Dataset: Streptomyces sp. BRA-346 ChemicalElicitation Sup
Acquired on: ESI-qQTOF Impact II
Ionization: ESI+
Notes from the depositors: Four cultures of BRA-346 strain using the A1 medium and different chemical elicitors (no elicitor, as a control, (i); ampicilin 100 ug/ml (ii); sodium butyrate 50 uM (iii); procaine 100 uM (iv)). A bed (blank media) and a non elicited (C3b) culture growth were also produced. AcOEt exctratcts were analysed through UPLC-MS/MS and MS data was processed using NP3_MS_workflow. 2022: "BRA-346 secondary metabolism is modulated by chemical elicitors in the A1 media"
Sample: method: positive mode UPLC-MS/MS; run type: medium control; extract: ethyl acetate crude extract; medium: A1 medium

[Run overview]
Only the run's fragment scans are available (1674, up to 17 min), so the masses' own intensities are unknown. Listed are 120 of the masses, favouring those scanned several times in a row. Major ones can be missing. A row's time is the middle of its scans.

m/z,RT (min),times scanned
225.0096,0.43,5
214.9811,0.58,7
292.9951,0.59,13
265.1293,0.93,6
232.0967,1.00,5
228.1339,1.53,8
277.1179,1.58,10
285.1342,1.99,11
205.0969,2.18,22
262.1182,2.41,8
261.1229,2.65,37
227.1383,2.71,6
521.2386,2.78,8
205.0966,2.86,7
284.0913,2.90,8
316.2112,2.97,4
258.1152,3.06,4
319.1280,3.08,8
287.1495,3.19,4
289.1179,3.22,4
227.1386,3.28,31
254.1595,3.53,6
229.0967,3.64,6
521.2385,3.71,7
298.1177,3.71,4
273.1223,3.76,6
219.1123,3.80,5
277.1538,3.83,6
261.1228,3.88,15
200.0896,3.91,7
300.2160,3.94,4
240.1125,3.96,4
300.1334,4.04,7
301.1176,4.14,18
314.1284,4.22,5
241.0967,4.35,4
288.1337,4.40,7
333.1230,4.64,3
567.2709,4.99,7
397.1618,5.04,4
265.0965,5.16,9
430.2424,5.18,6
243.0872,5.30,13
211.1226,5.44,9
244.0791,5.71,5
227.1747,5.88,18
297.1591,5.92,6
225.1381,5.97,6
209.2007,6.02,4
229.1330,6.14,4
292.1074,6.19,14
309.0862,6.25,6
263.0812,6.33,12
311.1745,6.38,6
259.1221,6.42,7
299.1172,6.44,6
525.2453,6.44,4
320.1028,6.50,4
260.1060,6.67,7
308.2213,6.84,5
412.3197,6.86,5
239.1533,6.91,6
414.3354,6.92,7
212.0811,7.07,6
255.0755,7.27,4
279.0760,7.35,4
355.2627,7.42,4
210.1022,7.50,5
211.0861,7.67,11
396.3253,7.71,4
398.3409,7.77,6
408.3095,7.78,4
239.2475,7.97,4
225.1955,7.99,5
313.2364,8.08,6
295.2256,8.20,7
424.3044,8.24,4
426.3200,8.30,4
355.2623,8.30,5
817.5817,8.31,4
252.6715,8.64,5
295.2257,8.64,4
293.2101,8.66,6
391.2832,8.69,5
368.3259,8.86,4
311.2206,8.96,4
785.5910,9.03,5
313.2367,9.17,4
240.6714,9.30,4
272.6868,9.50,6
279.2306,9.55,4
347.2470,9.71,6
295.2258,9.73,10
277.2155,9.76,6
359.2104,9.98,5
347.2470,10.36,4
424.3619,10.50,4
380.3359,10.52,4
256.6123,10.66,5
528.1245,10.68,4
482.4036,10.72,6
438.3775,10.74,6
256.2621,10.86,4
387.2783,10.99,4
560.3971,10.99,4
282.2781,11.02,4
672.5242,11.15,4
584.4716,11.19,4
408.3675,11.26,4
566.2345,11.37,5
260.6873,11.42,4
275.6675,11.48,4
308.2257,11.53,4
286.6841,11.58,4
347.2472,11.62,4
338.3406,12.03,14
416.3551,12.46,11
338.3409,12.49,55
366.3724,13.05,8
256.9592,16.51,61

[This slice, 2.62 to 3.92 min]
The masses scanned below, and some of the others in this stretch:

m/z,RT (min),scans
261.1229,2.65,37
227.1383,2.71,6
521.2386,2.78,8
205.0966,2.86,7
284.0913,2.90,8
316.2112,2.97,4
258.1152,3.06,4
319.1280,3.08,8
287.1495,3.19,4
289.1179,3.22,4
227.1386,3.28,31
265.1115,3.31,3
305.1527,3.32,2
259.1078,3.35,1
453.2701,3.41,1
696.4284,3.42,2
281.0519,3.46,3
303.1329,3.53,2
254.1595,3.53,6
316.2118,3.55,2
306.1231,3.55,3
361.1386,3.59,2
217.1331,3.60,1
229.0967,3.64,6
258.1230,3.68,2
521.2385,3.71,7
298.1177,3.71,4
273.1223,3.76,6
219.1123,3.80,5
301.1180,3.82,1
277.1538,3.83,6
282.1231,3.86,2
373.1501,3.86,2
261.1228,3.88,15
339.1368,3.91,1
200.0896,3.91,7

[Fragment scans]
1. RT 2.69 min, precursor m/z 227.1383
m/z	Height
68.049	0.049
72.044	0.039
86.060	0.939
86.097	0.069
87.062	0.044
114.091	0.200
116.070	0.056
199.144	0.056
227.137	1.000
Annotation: Formula C11H18N2O3, ion [M+H]+. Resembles cyclo(L-Leu-L-4-Hyp) (CC(C)CC1NC(=O)C2CC(O)CN2C1=O) but not peak for peak; possibly an isomer. Belongs to Organic acids and derivatives > Carboxylic acids and derivatives.
Peak assignments: 227.137 C11H19N2O3+ precursor; 199.144 C10H19N2O2+; 114.091 C6H12NO+; 86.097 C5H12N+; 86.060 C4H8NO+; 72.044 C3H6NO+; 68.049 C4H6N+

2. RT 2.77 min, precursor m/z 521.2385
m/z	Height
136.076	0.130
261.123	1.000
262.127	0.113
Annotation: Composition C28H33N4O6+; not identified further. Confidence 1.00.
Peak assignments: 261.123 C14H17N2O3+; 136.076 C8H10NO+

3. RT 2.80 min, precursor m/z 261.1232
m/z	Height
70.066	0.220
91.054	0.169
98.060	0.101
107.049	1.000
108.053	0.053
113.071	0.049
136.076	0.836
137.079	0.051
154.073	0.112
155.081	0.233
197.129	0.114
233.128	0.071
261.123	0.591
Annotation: Level 2: cyclo(tyrosyl-prolyl) | C14H16N2O3 | [M+H]+ | O=C1C(Cc2ccc(O)cc2)N=C(O)C2CCCN12 A positional isomer or stereoisomer could give the same spectrum.
Peak assignments: 261.123 C14H17N2O3+ precursor; 233.128 C13H17N2O2+; 155.081 C7H11N2O2+ (*C1N=C(O)C2CCCN2C1=O); 154.073 C7H10N2O2+•; 136.076 C8H10NO+ tyrosine immonium; 113.071 C5H9N2O+; 107.049 C7H7O+ hydroxybenzyl; 98.060 C5H8NO+; 91.054 C7H7+ benzyl/tropylium; 70.066 C4H8N+ pyrrolinium (proline/pyrrolidine immonium)

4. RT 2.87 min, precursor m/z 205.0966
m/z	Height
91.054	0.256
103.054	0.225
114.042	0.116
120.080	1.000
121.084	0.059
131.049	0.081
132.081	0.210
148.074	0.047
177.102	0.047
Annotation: Tentatively O=C1CNC(=O)C(Cc2ccccc2)N1 or a related isomer (C11H12N2O2, [M+H]+). Confidence 0.57. Likely class: Carboxylic acids and derivatives.
Peak assignments: 177.102 C10H13N2O+; 132.081 C9H10N+; 131.049 C9H7O+; 120.080 C8H10N+; 103.054 C8H7+; 91.054 C7H7+

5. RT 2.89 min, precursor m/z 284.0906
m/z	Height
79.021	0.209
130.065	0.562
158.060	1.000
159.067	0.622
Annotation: C16H14NO4+; most likely C16H13NO4 as [M+H]+. No structure assigned. Confidence 0.76.
Peak assignments: 159.067 C10H9NO+•; 158.060 C10H8NO+; 130.065 C9H8N+

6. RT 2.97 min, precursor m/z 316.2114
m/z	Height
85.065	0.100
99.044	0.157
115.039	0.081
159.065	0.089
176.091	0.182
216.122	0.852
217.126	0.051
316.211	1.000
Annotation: Tentatively COC(=O)CCC(=O)OCCN1C(C)(C)CC(O)CC1(C)C (C16H29NO5, [M+H]+). Confidence 0.64.
Possible structures for C16H29NO5 [M+H]+ (probability): COC(=O)CCC(=O)OCCN1C(C)(C)CC(O)CC1(C)C 64%; C=C(CC(=O)OC)OOCCN1C(C)(C)CC(O)CC1(C)C 6%; COC(=O)CCC(=O)OCCN1C(C)(C)CCC(O)C1(C)C 3%; not listed 27%
Peak assignments: 316.211 C16H30NO5+ precursor; 216.122 C10H18NO4+; 176.091 C7H14NO4+; 159.065 C7H11O4+; 115.039 C5H7O3+; 99.044 C5H7O2+; 85.065 C5H9O+

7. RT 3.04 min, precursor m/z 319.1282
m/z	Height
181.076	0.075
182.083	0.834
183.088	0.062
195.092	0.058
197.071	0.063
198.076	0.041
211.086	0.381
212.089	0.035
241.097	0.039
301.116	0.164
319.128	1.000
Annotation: C16H19N2O5+; most likely C16H18N2O5 as [M+H]+. No structure assigned. Confidence 0.97.
Possible structures for C16H18N2O5 [M+H]+ (probability): 1-(1H-benzo[f]benzimidazol-2-yl)pentane-1,2,3,4,5-pentol, OCC(O)C(O)C(O)C(O)c1nc2cc3ccccc3cc2[nH]1 15%; 1-(1H-perimidin-2-yl)pentane-1,2,3,4,5-pentol, OCC(O)C(O)C(O)C(O)C1=Nc2cccc3cccc(c23)N1 13%; 1-(9H-pyrido[3,4-b]indol-1-yl)pentane-1,2,3,4,5-pentol, OCC(O)C(O)C(O)C(O)c1nccc2c1[nH]c1ccccc12 (in silico) 12%; OCc1cc2c([nH]c3ccccc32)c(C(O)C(O)C(O)CO)n1 5%; not listed 55%
Peak assignments: 319.128 C16H19N2O5+ precursor; 301.116 C16H17N2O4+; 241.097 C14H13N2O2+; 211.086 C13H11N2O+; 198.076 C9H12NO4+; 197.071 C12H9N2O+; 195.092 C13H11N2+; 182.083 C12H10N2+•; 181.076 C12H9N2+

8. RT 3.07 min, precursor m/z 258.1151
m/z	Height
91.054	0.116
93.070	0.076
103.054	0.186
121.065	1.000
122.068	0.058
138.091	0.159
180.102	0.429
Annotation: Composition C12H20NO3S+; not identified further. Confidence 0.96.
Peak assignments: 180.102 C10H14NO2+; 138.091 C8H12NO+; 121.065 C8H9O+; 103.054 C8H7+; 93.070 C7H9+; 91.054 C7H7+

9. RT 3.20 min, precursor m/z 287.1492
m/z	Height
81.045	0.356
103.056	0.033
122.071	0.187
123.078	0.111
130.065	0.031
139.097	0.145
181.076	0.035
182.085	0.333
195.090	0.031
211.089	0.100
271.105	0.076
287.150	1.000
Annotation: Fragments with one fitting formula: 139.097 C6H11N4+, 130.065 C9H8N+, 122.071 C6H8N3+, 81.045 C4H5N2+. No formula scored well. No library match.

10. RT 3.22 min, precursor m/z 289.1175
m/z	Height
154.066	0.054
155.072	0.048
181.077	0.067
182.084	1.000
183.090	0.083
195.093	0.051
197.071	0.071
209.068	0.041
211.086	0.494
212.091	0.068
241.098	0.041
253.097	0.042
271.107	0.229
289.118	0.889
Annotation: C15H17N2O4+; most likely C15H16N2O4 as [M+H]+. No structure assigned. Confidence 1.00.
Possible structures for C15H16N2O4 [M+H]+ (probability): OCC(O)C(O)C(O)c1nccc2c1[nH]c1ccccc12 (in silico) 15%; not listed 85%
Peak assignments: 289.118 C15H17N2O4+ precursor; 271.107 C15H15N2O3+; 253.097 C15H13N2O2+; 211.086 C13H11N2O+; 197.071 C12H9N2O+; 182.084 C12H10N2+•

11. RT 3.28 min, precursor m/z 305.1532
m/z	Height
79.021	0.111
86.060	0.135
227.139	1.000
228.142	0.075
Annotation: Fragments with one fitting formula: 86.060 C4H8NO+. Ranked ion formulas (unconfirmed): C13H25N2O4S+, score 0.09. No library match.

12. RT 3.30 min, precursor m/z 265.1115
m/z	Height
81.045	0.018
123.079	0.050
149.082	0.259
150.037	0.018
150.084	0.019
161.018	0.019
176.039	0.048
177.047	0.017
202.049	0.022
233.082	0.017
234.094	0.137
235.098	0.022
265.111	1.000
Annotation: Ion formula probably C12H17N4OS+. Confidence 0.89.
Peak assignments: 265.111 C12H17N4OS+ precursor; 234.094 C11H14N4S+•; 177.047 C9H9N2S+; 176.039 C9H8N2S+•; 150.037 C8H8NS+; 149.082 C7H9N4+; 123.079 C6H9N3+•; 81.045 C4H5N2+

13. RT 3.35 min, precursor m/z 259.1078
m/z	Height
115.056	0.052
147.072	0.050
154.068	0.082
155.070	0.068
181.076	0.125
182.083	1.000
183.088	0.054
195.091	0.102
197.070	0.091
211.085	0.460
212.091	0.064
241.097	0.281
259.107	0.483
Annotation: C14H15N2O3+; most likely C14H14N2O3 as [M+H]+. No structure assigned. Confidence 0.99.
Possible structures for C14H14N2O3 [M+H]+ (probability): OCC(O)C(O)c1nccc2c1[nH]c1ccccc12 (in silico) 16%; OC(O)C(O)Cc1nccc2c1[nH]c1ccccc12 (in silico) 3%; not listed 81%
Peak assignments: 259.107 C14H15N2O3+ precursor; 241.097 C14H13N2O2+; 211.085 C13H11N2O+; 197.070 C12H9N2O+; 195.091 C13H11N2+; 182.083 C12H10N2+•; 181.076 C12H9N2+; 155.070 C8H11O3+

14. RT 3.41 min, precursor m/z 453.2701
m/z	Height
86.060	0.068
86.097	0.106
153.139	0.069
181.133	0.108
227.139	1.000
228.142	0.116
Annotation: Composition C22H37N4O6+; not identified further. Confidence 1.00.
Peak assignments: 227.139 C11H19N2O3+; 181.133 C10H17N2O+; 153.139 C9H17N2+; 86.097 C5H12N+; 86.060 C4H8NO+

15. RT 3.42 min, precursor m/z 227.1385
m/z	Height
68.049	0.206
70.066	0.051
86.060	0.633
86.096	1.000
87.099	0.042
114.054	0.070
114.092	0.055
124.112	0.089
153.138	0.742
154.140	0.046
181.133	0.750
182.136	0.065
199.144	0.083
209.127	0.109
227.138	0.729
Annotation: Composition C11H19N2O3+; not identified further. Confidence 1.00.
Peak assignments: 227.138 C11H19N2O3+ precursor; 209.127 C11H17N2O2+; 199.144 C10H19N2O2+; 181.133 C10H17N2O+; 153.138 C9H17N2+; 124.112 C8H14N+; 114.092 C6H12NO+; 114.054 C5H8NO2+; 86.096 C5H12N+; 86.060 C4H8NO+; 70.066 C4H8N+; 68.049 C4H6N+

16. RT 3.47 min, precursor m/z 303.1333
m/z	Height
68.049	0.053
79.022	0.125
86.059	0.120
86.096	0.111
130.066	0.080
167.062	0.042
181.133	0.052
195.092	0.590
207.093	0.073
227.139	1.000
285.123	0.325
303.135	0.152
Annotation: C16H19N2O4+; most likely C16H18N2O4 as [M+H]+. No structure assigned. Confidence 0.77.
Possible structures for C16H18N2O4 [M+H]+ (probability): Aspergillspin B, OCC(O)C(O)CC(O)c1nccc2c1[nH]c1ccccc12 49%; not listed 51%
Peak assignments: 303.135 C16H19N2O4+ precursor; 285.123 C16H17N2O3+; 195.092 C13H11N2+; 130.066 C9H8N+; 86.096 C5H12N+; 86.059 C4H8NO+; 68.049 C4H6N+

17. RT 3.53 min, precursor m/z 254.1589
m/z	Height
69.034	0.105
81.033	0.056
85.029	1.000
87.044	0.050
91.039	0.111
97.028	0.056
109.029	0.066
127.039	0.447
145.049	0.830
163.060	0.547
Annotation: C10H24NO6+; most likely C10H20O6 as [M+NH4]+. No structure assigned. Confidence 0.99.
Possible structures for C10H20O6 [M+NH4]+ (probability): Butyl-a-glucopyranoside, CCCCOC1OC(CO)C(O)C(O)C1O 26%; 2-butan-2-yloxy-6-(hydroxymethyl)oxane-3,4,5-triol, CCC(C)OC1OC(CO)C(O)C(O)C1O 9%; 2-(hydroxymethyl)-6-(2-methylpropoxy)oxane-3,4,5-triol, CC(C)COC1OC(CO)C(O)C(O)C1O 7%; n-butyl-beta-d-fructopyranoside, CCCCOC1(CO)OCC(O)C(O)C1O 3%; not listed 55%
Peak assignments: 127.039 C6H7O3+; 97.028 C5H5O2+; 91.039 C3H7O3+; 87.044 C4H7O2+; 85.029 C4H5O2+; 81.033 C5H5O+; 69.034 C4H5O+

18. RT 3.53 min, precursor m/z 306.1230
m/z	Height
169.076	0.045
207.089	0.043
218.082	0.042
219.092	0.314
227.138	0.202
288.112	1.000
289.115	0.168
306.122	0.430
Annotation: Losses from the precursor: H2O to 288.112. Ranked ion formulas (unconfirmed): C18H16N3O2+, score 0.92. If right, neutral C18H15N3O2, [M+H]+. Assuming C18H16N3O2+: fragments: 288.112 C18H14N3O+, 219.092 C15H11N2+, 169.076 C11H9N2+. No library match.

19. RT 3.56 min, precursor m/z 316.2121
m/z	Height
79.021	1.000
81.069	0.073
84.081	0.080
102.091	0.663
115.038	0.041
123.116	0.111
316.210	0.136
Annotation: Ion formula probably C16H30NO5+. A better scan would help confirm this. Some main peaks are unassigned, so the spectrum may be mixed.

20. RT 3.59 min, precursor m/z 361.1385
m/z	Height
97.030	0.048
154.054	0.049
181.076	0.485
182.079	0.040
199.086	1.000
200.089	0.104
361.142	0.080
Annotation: Likely 1-Hydroxymethyl-beta-carboline glucoside, OCC1OC(OCc2nccc3c2[nH]c2ccccc23)C(O)C(O)C1O or a close isomer (C18H20N2O6, [M+H]+). Confidence 0.73.
Peak assignments: 361.142 C18H21N2O6+ precursor; 199.086 C12H11N2O+; 181.076 C12H9N2+

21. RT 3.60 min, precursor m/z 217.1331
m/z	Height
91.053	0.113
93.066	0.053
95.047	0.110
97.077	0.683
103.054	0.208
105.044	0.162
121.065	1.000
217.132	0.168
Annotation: C13H17N2O+; most likely C13H16N2O as [M+H]+. No structure assigned. Confidence 0.85.
Peak assignments: 217.132 C13H17N2O+ precursor; 121.065 C8H9O+; 105.044 C6H5N2+; 103.054 C8H7+; 97.077 C5H9N2+; 91.053 C7H7+

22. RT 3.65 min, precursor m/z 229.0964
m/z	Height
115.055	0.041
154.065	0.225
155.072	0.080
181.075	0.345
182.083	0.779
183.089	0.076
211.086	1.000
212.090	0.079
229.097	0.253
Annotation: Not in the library, but it fragments like Velnacrine (Nc1c2c(nc3ccccc13)CCCC2O) offset by +13.9793 = +O -H2. That gives C13H12N2O2 ([M+H]+). Most simply CH2 oxidized to a carbonyl, position undetermined. Treat the relationship as a lead only.
Peak assignments: 229.097 C13H13N2O2+ precursor; 211.086 C13H11N2O+; 182.083 C12H10N2+•; 181.075 C12H9N2+; 154.065 C11H8N+

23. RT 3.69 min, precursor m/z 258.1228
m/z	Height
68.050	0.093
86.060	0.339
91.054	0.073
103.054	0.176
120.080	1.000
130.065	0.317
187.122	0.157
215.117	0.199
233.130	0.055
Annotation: Ion formula probably C14H16N3O2+. Confidence 0.51.
Peak assignments: 215.117 C13H15N2O+; 187.122 C12H15N2+; 130.065 C9H8N+; 120.080 C8H10N+; 103.054 C8H7+; 91.054 C7H7+; 86.060 C4H8NO+; 68.050 C4H6N+

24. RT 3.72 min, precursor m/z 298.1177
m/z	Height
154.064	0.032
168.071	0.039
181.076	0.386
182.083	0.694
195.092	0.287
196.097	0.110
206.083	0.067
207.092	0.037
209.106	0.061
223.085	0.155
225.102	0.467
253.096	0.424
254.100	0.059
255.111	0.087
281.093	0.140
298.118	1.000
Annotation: C16H16N3O3+; most likely C16H15N3O3 as [M+H]+. No structure assigned. Confidence 0.78.
Peak assignments: 298.118 C16H16N3O3+ precursor; 281.093 C16H13N2O3+; 255.111 C15H15N2O2+; 253.096 C15H13N2O2+; 225.102 C14H13N2O+; 223.085 C14H11N2O+; 209.106 C14H13N2+; 207.092 C14H11N2+; 195.092 C13H11N2+; 182.083 C12H10N2+•; 181.076 C12H9N2+; 154.064 C11H8N+

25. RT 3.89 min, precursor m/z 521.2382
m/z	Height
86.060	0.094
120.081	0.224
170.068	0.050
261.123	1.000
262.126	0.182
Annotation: Composition C28H33N4O6+; not identified further. Confidence 1.00. Likely class: Carboxylic acids and derivatives.
Peak assignments: 261.123 C14H17N2O3+; 120.081 C8H10N+; 86.060 C4H8NO+

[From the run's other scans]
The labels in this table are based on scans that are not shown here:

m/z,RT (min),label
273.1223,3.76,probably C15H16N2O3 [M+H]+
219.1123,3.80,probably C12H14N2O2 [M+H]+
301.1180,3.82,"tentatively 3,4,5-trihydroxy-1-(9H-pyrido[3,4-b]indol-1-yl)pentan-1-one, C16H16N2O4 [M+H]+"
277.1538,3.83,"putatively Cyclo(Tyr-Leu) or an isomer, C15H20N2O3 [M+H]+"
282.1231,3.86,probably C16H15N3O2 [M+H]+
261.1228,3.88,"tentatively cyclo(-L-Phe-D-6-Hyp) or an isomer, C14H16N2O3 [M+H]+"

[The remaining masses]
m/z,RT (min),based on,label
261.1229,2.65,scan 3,"putatively cyclo(tyrosyl-prolyl), C14H16N2O3 [M+H]+"
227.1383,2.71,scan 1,"tentatively cyclo(L-Leu-L-4-Hyp) or an isomer, C11H18N2O3 [M+H]+"
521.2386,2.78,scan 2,C28H33N4O6+
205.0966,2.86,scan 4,"tentatively O=C1CNC(=O)C(Cc2ccccc2)N1 or an isomer, C11H12N2O2 [M+H]+"
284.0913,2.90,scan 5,probably C16H13NO4 [M+H]+
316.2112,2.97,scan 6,"tentatively COC(=O)CCC(=O)OCCN1C(C)(C)CC(O)CC1(C)C, C16H29NO5 [M+H]+, usually a lab contaminant"
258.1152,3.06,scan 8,C12H20NO3S+
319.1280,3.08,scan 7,probably C16H18N2O5 [M+H]+
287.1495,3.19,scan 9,unassigned
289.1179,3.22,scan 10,probably C15H16N2O4 [M+H]+
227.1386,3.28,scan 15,C11H19N2O3+
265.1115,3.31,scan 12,tentatively C12H17N4OS+
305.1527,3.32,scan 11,unassigned
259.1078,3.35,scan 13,probably C14H14N2O3 [M+H]+
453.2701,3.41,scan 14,C22H37N4O6+
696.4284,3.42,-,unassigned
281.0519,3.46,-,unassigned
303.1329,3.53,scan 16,probably C16H18N2O4 [M+H]+
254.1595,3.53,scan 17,probably C10H20O6 [M+NH4]+
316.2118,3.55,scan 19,tentatively C16H30NO5+ (the spectrum may be mixed)
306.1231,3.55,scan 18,unassigned
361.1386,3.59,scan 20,"likely 1-Hydroxymethyl-beta-carboline glucoside or an isomer, C18H20N2O6 [M+H]+"
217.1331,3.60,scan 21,probably C13H16N2O [M+H]+
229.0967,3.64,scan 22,probably C13H12N2O2 [M+H]+
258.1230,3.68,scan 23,tentatively C14H16N3O2+
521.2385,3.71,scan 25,C28H33N4O6+
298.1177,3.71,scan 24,probably C16H15N3O3 [M+H]+
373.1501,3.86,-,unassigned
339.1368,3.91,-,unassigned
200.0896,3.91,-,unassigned